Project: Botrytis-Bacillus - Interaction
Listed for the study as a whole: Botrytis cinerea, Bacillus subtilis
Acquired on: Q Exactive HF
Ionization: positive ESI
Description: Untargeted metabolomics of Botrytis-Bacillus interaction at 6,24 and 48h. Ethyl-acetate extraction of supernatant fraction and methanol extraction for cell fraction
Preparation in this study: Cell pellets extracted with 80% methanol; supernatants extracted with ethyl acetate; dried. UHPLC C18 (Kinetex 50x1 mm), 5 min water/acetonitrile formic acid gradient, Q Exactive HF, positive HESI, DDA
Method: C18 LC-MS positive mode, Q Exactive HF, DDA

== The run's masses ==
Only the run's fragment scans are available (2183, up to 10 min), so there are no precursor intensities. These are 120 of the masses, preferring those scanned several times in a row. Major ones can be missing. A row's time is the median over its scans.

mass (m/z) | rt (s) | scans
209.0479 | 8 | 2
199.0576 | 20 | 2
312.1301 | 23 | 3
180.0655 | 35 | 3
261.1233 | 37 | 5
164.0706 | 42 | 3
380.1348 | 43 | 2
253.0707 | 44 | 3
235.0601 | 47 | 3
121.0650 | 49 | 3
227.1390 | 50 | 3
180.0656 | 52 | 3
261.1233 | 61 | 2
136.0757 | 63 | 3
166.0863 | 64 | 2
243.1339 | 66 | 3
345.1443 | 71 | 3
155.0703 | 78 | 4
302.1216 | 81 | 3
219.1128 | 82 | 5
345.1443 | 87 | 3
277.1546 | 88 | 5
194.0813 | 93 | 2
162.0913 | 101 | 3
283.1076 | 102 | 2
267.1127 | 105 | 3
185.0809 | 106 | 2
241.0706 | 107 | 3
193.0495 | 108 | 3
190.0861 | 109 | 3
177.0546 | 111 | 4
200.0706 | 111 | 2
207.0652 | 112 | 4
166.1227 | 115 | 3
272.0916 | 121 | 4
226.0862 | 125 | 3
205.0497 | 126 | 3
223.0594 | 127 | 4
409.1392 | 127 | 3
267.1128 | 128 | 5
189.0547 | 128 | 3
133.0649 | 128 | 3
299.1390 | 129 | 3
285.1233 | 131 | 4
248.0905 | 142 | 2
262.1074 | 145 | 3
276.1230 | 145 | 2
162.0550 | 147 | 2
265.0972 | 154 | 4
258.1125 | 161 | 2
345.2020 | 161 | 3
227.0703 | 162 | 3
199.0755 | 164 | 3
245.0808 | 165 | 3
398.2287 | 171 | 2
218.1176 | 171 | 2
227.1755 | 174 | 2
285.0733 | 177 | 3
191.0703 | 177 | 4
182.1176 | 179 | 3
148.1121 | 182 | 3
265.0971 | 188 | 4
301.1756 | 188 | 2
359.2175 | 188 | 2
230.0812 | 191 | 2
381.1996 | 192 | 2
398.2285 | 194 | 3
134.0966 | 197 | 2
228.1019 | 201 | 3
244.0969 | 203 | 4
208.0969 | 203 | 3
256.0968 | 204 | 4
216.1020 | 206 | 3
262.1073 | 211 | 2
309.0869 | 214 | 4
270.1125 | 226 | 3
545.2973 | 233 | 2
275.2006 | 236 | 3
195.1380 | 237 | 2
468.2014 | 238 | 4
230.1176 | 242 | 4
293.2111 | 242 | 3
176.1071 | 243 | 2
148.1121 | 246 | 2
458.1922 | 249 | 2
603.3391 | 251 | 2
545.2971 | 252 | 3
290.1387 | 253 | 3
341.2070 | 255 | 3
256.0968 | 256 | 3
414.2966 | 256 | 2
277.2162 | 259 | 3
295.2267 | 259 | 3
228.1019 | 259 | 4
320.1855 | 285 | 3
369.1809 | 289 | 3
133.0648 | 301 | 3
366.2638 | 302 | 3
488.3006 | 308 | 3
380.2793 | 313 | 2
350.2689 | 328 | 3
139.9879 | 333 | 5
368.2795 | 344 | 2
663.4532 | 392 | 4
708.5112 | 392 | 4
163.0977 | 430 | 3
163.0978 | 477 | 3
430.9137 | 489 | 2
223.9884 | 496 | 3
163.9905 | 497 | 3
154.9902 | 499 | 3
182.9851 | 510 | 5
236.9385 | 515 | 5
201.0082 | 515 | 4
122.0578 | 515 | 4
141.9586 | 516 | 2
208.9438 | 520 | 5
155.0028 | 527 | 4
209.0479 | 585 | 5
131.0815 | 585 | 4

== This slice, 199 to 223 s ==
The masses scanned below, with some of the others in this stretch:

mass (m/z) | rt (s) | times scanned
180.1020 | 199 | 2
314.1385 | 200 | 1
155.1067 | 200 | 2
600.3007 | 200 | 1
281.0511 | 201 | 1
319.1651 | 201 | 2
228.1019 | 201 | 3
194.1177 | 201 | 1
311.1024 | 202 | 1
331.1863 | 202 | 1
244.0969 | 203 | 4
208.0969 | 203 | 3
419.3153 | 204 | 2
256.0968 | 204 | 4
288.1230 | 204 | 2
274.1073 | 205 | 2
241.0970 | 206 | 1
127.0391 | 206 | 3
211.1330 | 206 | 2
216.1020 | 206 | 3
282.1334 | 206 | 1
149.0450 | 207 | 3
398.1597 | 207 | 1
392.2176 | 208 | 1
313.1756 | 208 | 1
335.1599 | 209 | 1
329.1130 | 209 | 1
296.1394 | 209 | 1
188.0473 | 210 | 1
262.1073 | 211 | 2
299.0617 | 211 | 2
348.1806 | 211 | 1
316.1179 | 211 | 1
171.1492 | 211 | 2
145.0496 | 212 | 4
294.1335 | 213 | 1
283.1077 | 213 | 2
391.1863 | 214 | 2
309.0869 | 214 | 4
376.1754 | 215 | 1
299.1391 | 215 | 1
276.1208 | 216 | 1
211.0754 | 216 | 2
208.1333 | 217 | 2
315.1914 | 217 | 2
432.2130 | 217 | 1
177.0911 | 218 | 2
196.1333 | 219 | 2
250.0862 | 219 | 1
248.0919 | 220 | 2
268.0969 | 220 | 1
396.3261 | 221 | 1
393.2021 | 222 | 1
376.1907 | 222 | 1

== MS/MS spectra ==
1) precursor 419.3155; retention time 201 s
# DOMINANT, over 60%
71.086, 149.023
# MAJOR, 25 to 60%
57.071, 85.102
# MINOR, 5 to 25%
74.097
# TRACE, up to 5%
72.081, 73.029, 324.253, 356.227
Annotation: Ion C26H43O4+, likely [M+H]+ of C26H42O4; structure open. (p = 0.98). Likely class: Benzene and substituted derivatives.
Fragment ions: 149.023: C8H5O3+ | 85.102: C6H13+ | 71.086: C5H11+ | 57.071: C4H9+

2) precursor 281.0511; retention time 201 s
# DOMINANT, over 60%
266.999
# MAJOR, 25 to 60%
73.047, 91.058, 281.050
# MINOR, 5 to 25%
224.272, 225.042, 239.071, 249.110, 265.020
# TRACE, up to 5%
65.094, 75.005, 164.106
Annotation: Reads as siloxane background ion. (p = 0.95)

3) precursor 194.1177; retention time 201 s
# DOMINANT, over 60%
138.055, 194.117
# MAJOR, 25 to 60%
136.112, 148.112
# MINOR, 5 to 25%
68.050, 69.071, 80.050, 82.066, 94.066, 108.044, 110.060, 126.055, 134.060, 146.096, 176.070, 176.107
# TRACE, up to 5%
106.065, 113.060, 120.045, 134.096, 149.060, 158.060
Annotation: Ion C11H16NO2+, likely [M+H]+ of C11H15NO2; structure open. (p = 0.88).
Fragment ions: 194.117: precursor | 176.107: C11H14NO+ | 149.060: C9H9O2+ | 148.112: C10H14N+ | 146.096: C10H12N+ | 138.055: C7H8NO2+ | 136.112: C9H14N+ | 134.096: C9H12N+ | 134.060: C8H8NO+ | 126.055: C6H8NO2+ | 120.045: C7H6NO+ | 113.060: C6H9O2+ | 110.060: C6H8NO+ | 108.044: C6H6NO+ | 106.065: C7H8N+ | 94.066: C6H8N+ | 82.066: C5H8N+ | 80.050: C5H6N+ | 69.071: C5H9+ | 68.050: C4H6N+

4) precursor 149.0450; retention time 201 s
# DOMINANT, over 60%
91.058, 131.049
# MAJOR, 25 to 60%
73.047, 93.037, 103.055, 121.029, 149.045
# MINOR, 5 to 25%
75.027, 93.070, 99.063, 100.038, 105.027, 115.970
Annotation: Tentative composition C5H9O5+. This scan alone may not settle the call. Some main peaks are unassigned, so the spectrum may be mixed.

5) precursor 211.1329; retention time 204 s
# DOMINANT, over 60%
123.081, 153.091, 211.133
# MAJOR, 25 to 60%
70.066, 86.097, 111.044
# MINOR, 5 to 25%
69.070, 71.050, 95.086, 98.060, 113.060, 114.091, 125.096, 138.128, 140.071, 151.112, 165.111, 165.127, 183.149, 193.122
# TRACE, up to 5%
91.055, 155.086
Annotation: Precursor loses C2H4O2 to 151.112. Small ions: 165.127 C11H17O+, 151.112 C10H15O+, 140.071 C7H10NO2+, 138.128 C9H16N+, 125.096 C8H13O+, 123.081 C8H11O+, 113.060 C6H9O2+, 111.044 C6H7O2+, 95.086 C7H11+, 86.097 C5H12N+, 71.050 C4H7O+, 69.070 C5H9+. Possible markers: 86.097 (leucine or isoleucine immonium). Formula: undetermined. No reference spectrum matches.

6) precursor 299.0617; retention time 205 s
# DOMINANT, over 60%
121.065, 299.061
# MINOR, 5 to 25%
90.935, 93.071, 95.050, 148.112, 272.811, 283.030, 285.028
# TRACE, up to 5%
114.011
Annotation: Small ions: 95.050 C6H7O+, 93.071 C7H9+. Candidate ion formulas, none certain: C13H16ClN2O2S+, score 0.15; C10H11N4O7+, score 0.11. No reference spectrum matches.

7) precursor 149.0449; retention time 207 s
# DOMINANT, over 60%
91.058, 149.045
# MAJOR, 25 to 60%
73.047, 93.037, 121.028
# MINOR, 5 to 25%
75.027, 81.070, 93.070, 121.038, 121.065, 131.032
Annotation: Tentative composition C5H9O5+. This scan alone may not settle the call. Some main peaks are unassigned, so the spectrum may be mixed.

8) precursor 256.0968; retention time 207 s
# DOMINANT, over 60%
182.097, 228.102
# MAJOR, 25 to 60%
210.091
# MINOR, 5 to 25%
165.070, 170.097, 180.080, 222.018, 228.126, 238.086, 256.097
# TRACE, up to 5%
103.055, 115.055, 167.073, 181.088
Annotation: Ion C15H14NO3+, likely [M+H]+ of C15H13NO3; structure open. (p = 0.79).
Fragment ions: 256.097: precursor | 228.102: C14H14NO2+ | 210.091: C14H12NO+ | 182.097: C13H12N+ | 170.097: C12H12N+ | 165.070: C13H9+ | 115.055: C9H7+
Candidates for C15H13NO3 [M+H]+, with the chance of each: O=Cc1ccc2n1C(Cc1ccccc1)C(=O)OC2 (0.31) | something else (0.69)

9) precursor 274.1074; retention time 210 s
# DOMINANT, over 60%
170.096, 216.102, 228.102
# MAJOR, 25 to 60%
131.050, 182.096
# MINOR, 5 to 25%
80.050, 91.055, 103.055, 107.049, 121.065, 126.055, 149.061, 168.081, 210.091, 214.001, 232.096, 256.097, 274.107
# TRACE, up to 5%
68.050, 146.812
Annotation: Ion C15H16NO4+, likely [M+H]+ of C15H15NO4; structure open. (p = 0.97).
Fragment ions: 274.107: precursor | 256.097: C15H14NO3+ | 228.102: C14H14NO2+ | 216.102: C13H14NO2+ | 210.091: C14H12NO+ | 182.096: C13H12N+ | 170.096: C12H12N+ | 168.081: C12H10N+ | 149.061: C9H9O2+ | 131.050: C9H7O+ | 126.055: C6H8NO2+ | 121.065: C8H9O+ | 107.049: C7H7O+ | 103.055: C8H7+ | 91.055: C7H7+ | 80.050: C5H6N+ | 68.050: C4H6N+
Candidates for C15H15NO4 [M+H]+, with the chance of each: O=C(CO)c1cccn1C(Cc1ccccc1)C(=O)O (in silico) (0.13) | something else (0.87)

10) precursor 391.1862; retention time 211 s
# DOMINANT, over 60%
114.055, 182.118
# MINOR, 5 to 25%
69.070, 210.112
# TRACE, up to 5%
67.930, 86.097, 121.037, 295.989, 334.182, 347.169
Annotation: Tentative composition C20H27N2O6+. (p = 0.82). Likely class: Carboxylic acids and derivatives.
Fragment ions: 210.112: C11H16NO3+ | 182.118: C10H16NO2+ | 114.055: C5H8NO2+ | 86.097: C5H12N+ | 69.070: C5H9+

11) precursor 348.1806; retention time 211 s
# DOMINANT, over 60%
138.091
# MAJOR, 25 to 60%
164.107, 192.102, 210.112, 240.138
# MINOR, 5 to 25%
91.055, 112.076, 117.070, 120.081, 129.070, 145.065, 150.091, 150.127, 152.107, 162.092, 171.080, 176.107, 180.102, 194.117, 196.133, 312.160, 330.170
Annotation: Ion C19H26NO5+, likely [M+H]+ of C19H25NO5; structure open. (p = 0.89).
Fragment ions: 330.170: C19H24NO4+ | 312.160: C19H22NO3+ | 240.138: C16H18NO+ | 210.112: C11H16NO3+ | 196.133: C11H18NO2+ | 194.117: C11H16NO2+ | 192.102: C11H14NO2+ | 180.102: C10H14NO2+ | 176.107: C11H14NO+ | 171.080: C12H11O+ | 164.107: C10H14NO+ | 162.092: C10H12NO+ | 152.107: C9H14NO+ | 150.127: C10H16N+ | 150.091: C9H12NO+ | 145.065: C10H9O+ | 138.091: C8H12NO+ | 129.070: C10H9+ | 120.081: C8H10N+ | 117.070: C9H9+ | 112.076: C6H10NO+ | 91.055: C7H7+

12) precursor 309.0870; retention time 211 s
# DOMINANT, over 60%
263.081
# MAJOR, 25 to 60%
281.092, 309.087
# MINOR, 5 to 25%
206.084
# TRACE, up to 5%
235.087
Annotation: Likely Flazin, O=C(O)c1cc2c([nH]c3ccccc32)c(-c2ccc(CO)o2)n1 (C17H12N2O4, [M+H]+). (p = 0.76).
Fragment ions: 309.087: precursor | 281.092: C16H13N2O3+ | 263.081: C16H11N2O2+
Candidates for C17H12N2O4 [M+H]+, with the chance of each: Flazin, O=C(O)c1cc2c([nH]c3ccccc32)c(-c2ccc(CO)o2)n1 (0.76) | something else (0.24)

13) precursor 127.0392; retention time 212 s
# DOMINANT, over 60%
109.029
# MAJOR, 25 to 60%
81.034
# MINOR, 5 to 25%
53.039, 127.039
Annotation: Composition C6H7O3+; not identified further. (p = 1.00).
Fragment ions: 127.039: precursor | 109.029: C6H5O2+ | 81.034: C5H5O+ | 53.039: C4H5+

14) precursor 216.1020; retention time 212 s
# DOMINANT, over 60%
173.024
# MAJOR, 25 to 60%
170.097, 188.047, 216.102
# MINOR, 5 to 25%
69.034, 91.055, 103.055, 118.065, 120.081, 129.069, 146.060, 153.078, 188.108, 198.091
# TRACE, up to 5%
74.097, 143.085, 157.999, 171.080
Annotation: Tentative composition C13H14NO2+.

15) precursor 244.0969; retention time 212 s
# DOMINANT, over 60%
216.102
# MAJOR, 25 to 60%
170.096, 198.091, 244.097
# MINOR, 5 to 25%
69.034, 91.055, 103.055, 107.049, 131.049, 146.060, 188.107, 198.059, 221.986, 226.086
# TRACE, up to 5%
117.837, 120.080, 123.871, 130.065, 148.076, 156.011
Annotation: Composition C14H14NO3+; not identified further. (p = 1.00).
Fragment ions: 244.097: precursor | 216.102: C13H14NO2+ | 198.091: C13H12NO+ | 188.107: C12H14NO+ | 170.096: C12H12N+ | 146.060: C9H8NO+ | 131.049: C9H7O+ | 130.065: C9H8N+ | 107.049: C7H7O+ | 103.055: C8H7+ | 91.055: C7H7+ | 69.034: C4H5O+

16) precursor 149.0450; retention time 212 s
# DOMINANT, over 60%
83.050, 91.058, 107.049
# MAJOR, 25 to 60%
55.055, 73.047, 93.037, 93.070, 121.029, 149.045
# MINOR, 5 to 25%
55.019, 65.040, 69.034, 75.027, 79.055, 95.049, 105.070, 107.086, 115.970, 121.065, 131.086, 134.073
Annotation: Tentative composition C5H9O5+. Some main peaks are unassigned, so the spectrum may be mixed.

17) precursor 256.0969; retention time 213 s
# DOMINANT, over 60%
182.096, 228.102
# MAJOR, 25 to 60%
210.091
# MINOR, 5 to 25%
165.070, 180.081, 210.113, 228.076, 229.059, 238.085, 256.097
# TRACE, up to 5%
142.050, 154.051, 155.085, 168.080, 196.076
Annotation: Comes out with scan 9, and the two masses fit one molecule, C15H15NO4, as [M+H]+ there and [M+H-H2O]+ here. So this ion is probably C15H14NO3+.
Fragment ions: 256.097: precursor | 228.102: C14H14NO2+ | 182.096: C13H12N+ | 180.081: C13H10N+ | 165.070: C13H9+
Candidates for C15H13NO3 [M+H]+, with the chance of each: O=Cc1ccc2n1C(Cc1ccccc1)C(=O)OC2 (0.31) | something else (0.69)

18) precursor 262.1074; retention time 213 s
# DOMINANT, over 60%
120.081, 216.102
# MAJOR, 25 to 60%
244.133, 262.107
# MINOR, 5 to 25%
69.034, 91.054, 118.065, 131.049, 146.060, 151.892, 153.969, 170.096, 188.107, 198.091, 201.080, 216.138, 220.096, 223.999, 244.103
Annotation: Composition C14H16NO4+; not identified further. (p = 1.00). Likely class: Carboxylic acids and derivatives.
Fragment ions: 262.107: precursor | 216.102: C13H14NO2+ | 198.091: C13H12NO+ | 188.107: C12H14NO+ | 146.060: C9H8NO+ | 131.049: C9H7O+ | 120.081: C8H10N+ | 118.065: C8H8N+ | 91.054: C7H7+ | 69.034: C4H5O+

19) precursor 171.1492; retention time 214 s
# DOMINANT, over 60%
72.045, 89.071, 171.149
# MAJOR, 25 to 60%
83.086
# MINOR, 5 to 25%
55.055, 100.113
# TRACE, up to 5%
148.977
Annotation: Ion C9H19N2O+, likely [M+H]+ of C9H18N2O; structure open. (p = 0.90).
Fragment ions: 171.149: precursor | 100.113: C6H14N+ | 89.071: C3H9N2O+ | 83.086: C6H11+ | 72.045: C3H6NO+ | 55.055: C4H7+
Candidates for C9H18N2O [M+H]+, with the chance of each: 3-Cyclohexyl-1,1-dimethylurea, CN(C)C(=O)NC1CCCCC1 (0.28) | something else (0.72)

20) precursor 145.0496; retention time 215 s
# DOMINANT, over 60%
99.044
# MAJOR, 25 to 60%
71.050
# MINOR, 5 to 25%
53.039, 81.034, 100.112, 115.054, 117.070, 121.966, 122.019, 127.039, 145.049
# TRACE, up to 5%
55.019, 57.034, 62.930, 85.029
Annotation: Composition C6H9O4+; not identified further. May be an in-source fragment. (p = 1.00).
Fragment ions: 145.049: precursor | 127.039: C6H7O3+ | 99.044: C5H7O2+ | 85.029: C4H5O2+ | 81.034: C5H5O+ | 71.050: C4H7O+ | 57.034: C3H5O+ | 55.019: C3H3O+ | 53.039: C4H5+

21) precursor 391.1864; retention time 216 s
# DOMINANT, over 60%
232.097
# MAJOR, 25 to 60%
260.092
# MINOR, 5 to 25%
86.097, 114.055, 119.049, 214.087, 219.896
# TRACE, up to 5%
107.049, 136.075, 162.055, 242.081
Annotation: Ion C20H27N2O6+, likely [M+H]+ of C20H26N2O6; structure open. (p = 0.94). Likely class: Carboxylic acids and derivatives.
Fragment ions: 260.092: C14H14NO4+ | 232.097: C13H14NO3+ | 214.087: C13H12NO2+ | 119.049: C8H7O+ | 114.055: C5H8NO2+ | 86.097: C5H12N+

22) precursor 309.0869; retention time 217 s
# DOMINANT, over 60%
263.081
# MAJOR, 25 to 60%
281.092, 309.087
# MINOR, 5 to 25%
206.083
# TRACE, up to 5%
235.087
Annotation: Composition C17H13N2O4+; not identified further. (p = 1.00).
Fragment ions: 309.087: precursor | 281.092: C16H13N2O3+ | 263.081: C16H11N2O2+

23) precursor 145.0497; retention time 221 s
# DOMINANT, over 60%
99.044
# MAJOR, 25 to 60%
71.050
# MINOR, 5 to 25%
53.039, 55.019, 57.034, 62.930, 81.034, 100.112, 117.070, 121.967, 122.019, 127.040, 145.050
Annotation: Composition C6H9O4+; not identified further. May be an in-source fragment. (p = 1.00).
Fragment ions: 145.050: precursor | 127.040: C6H7O3+ | 99.044: C5H7O2+ | 81.034: C5H5O+ | 71.050: C4H7O+ | 57.034: C3H5O+ | 55.019: C3H3O+ | 53.039: C4H5+

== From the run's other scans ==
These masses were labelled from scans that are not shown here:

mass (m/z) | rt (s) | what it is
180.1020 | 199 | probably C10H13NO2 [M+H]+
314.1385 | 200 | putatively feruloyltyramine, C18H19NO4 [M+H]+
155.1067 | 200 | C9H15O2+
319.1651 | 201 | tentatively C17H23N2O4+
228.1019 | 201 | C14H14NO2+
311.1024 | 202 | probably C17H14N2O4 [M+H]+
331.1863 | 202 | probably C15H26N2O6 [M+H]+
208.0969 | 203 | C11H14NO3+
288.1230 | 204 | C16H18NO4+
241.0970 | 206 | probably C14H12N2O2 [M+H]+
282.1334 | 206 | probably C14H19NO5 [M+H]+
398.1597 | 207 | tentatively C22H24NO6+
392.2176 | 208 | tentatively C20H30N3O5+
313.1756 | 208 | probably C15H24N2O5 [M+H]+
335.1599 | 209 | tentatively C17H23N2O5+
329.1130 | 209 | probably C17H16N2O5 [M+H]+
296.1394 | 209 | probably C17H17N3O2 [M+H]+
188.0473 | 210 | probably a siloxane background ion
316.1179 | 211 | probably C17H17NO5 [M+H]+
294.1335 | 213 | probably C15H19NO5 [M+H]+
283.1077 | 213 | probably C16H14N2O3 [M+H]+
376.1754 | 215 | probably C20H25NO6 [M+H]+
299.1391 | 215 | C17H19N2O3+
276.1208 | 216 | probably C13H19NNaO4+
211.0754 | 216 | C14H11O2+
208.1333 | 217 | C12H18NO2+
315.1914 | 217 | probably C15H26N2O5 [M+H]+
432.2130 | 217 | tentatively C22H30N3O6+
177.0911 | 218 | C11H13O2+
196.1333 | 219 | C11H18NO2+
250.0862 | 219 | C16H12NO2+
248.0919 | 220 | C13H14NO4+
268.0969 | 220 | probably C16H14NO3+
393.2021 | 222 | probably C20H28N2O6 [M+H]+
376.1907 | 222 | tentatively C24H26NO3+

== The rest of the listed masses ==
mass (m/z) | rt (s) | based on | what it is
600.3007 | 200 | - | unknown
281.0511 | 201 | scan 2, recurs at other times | probably a siloxane background ion (perhaps background, or a peak's tail)
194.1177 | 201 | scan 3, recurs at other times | probably C11H15NO2 [M+H]+ (perhaps background, or a peak's tail)
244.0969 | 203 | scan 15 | C14H14NO3+
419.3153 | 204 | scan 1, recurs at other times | probably C26H42O4 [M+H]+ (perhaps background, or a peak's tail)
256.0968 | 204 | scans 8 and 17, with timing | probably [M+H-H2O]+ of the molecule that gives 274.1073 (C15H15NO4)
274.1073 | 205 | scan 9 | probably C15H15NO4 [M+H]+
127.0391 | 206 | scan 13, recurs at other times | C6H7O3+ (perhaps background, or a peak's tail)
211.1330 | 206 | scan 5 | unknown
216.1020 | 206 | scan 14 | tentatively C13H14NO2+
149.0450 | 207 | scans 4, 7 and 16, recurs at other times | tentatively C5H9O5+ (the spectrum may be mixed) (perhaps background, or a peak's tail)
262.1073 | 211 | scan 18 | C14H16NO4+
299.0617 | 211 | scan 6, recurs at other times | unknown (perhaps background, or a peak's tail)
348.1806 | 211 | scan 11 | probably C19H25NO5 [M+H]+
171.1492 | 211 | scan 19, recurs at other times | probably C9H18N2O [M+H]+ (perhaps background, or a peak's tail)
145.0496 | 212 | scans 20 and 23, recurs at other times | C6H9O4+ (perhaps background, or a peak's tail)
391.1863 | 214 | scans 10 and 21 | probably C20H26N2O6 [M+H]+
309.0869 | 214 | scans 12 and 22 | likely Flazin, C17H12N2O4 [M+H]+
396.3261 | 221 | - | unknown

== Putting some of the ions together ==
- At 205 s, 2 masses probably come from one molecule, C15H15NO4: 274.1073 [M+H]+ and 256.0968 [M+H-H2O]+.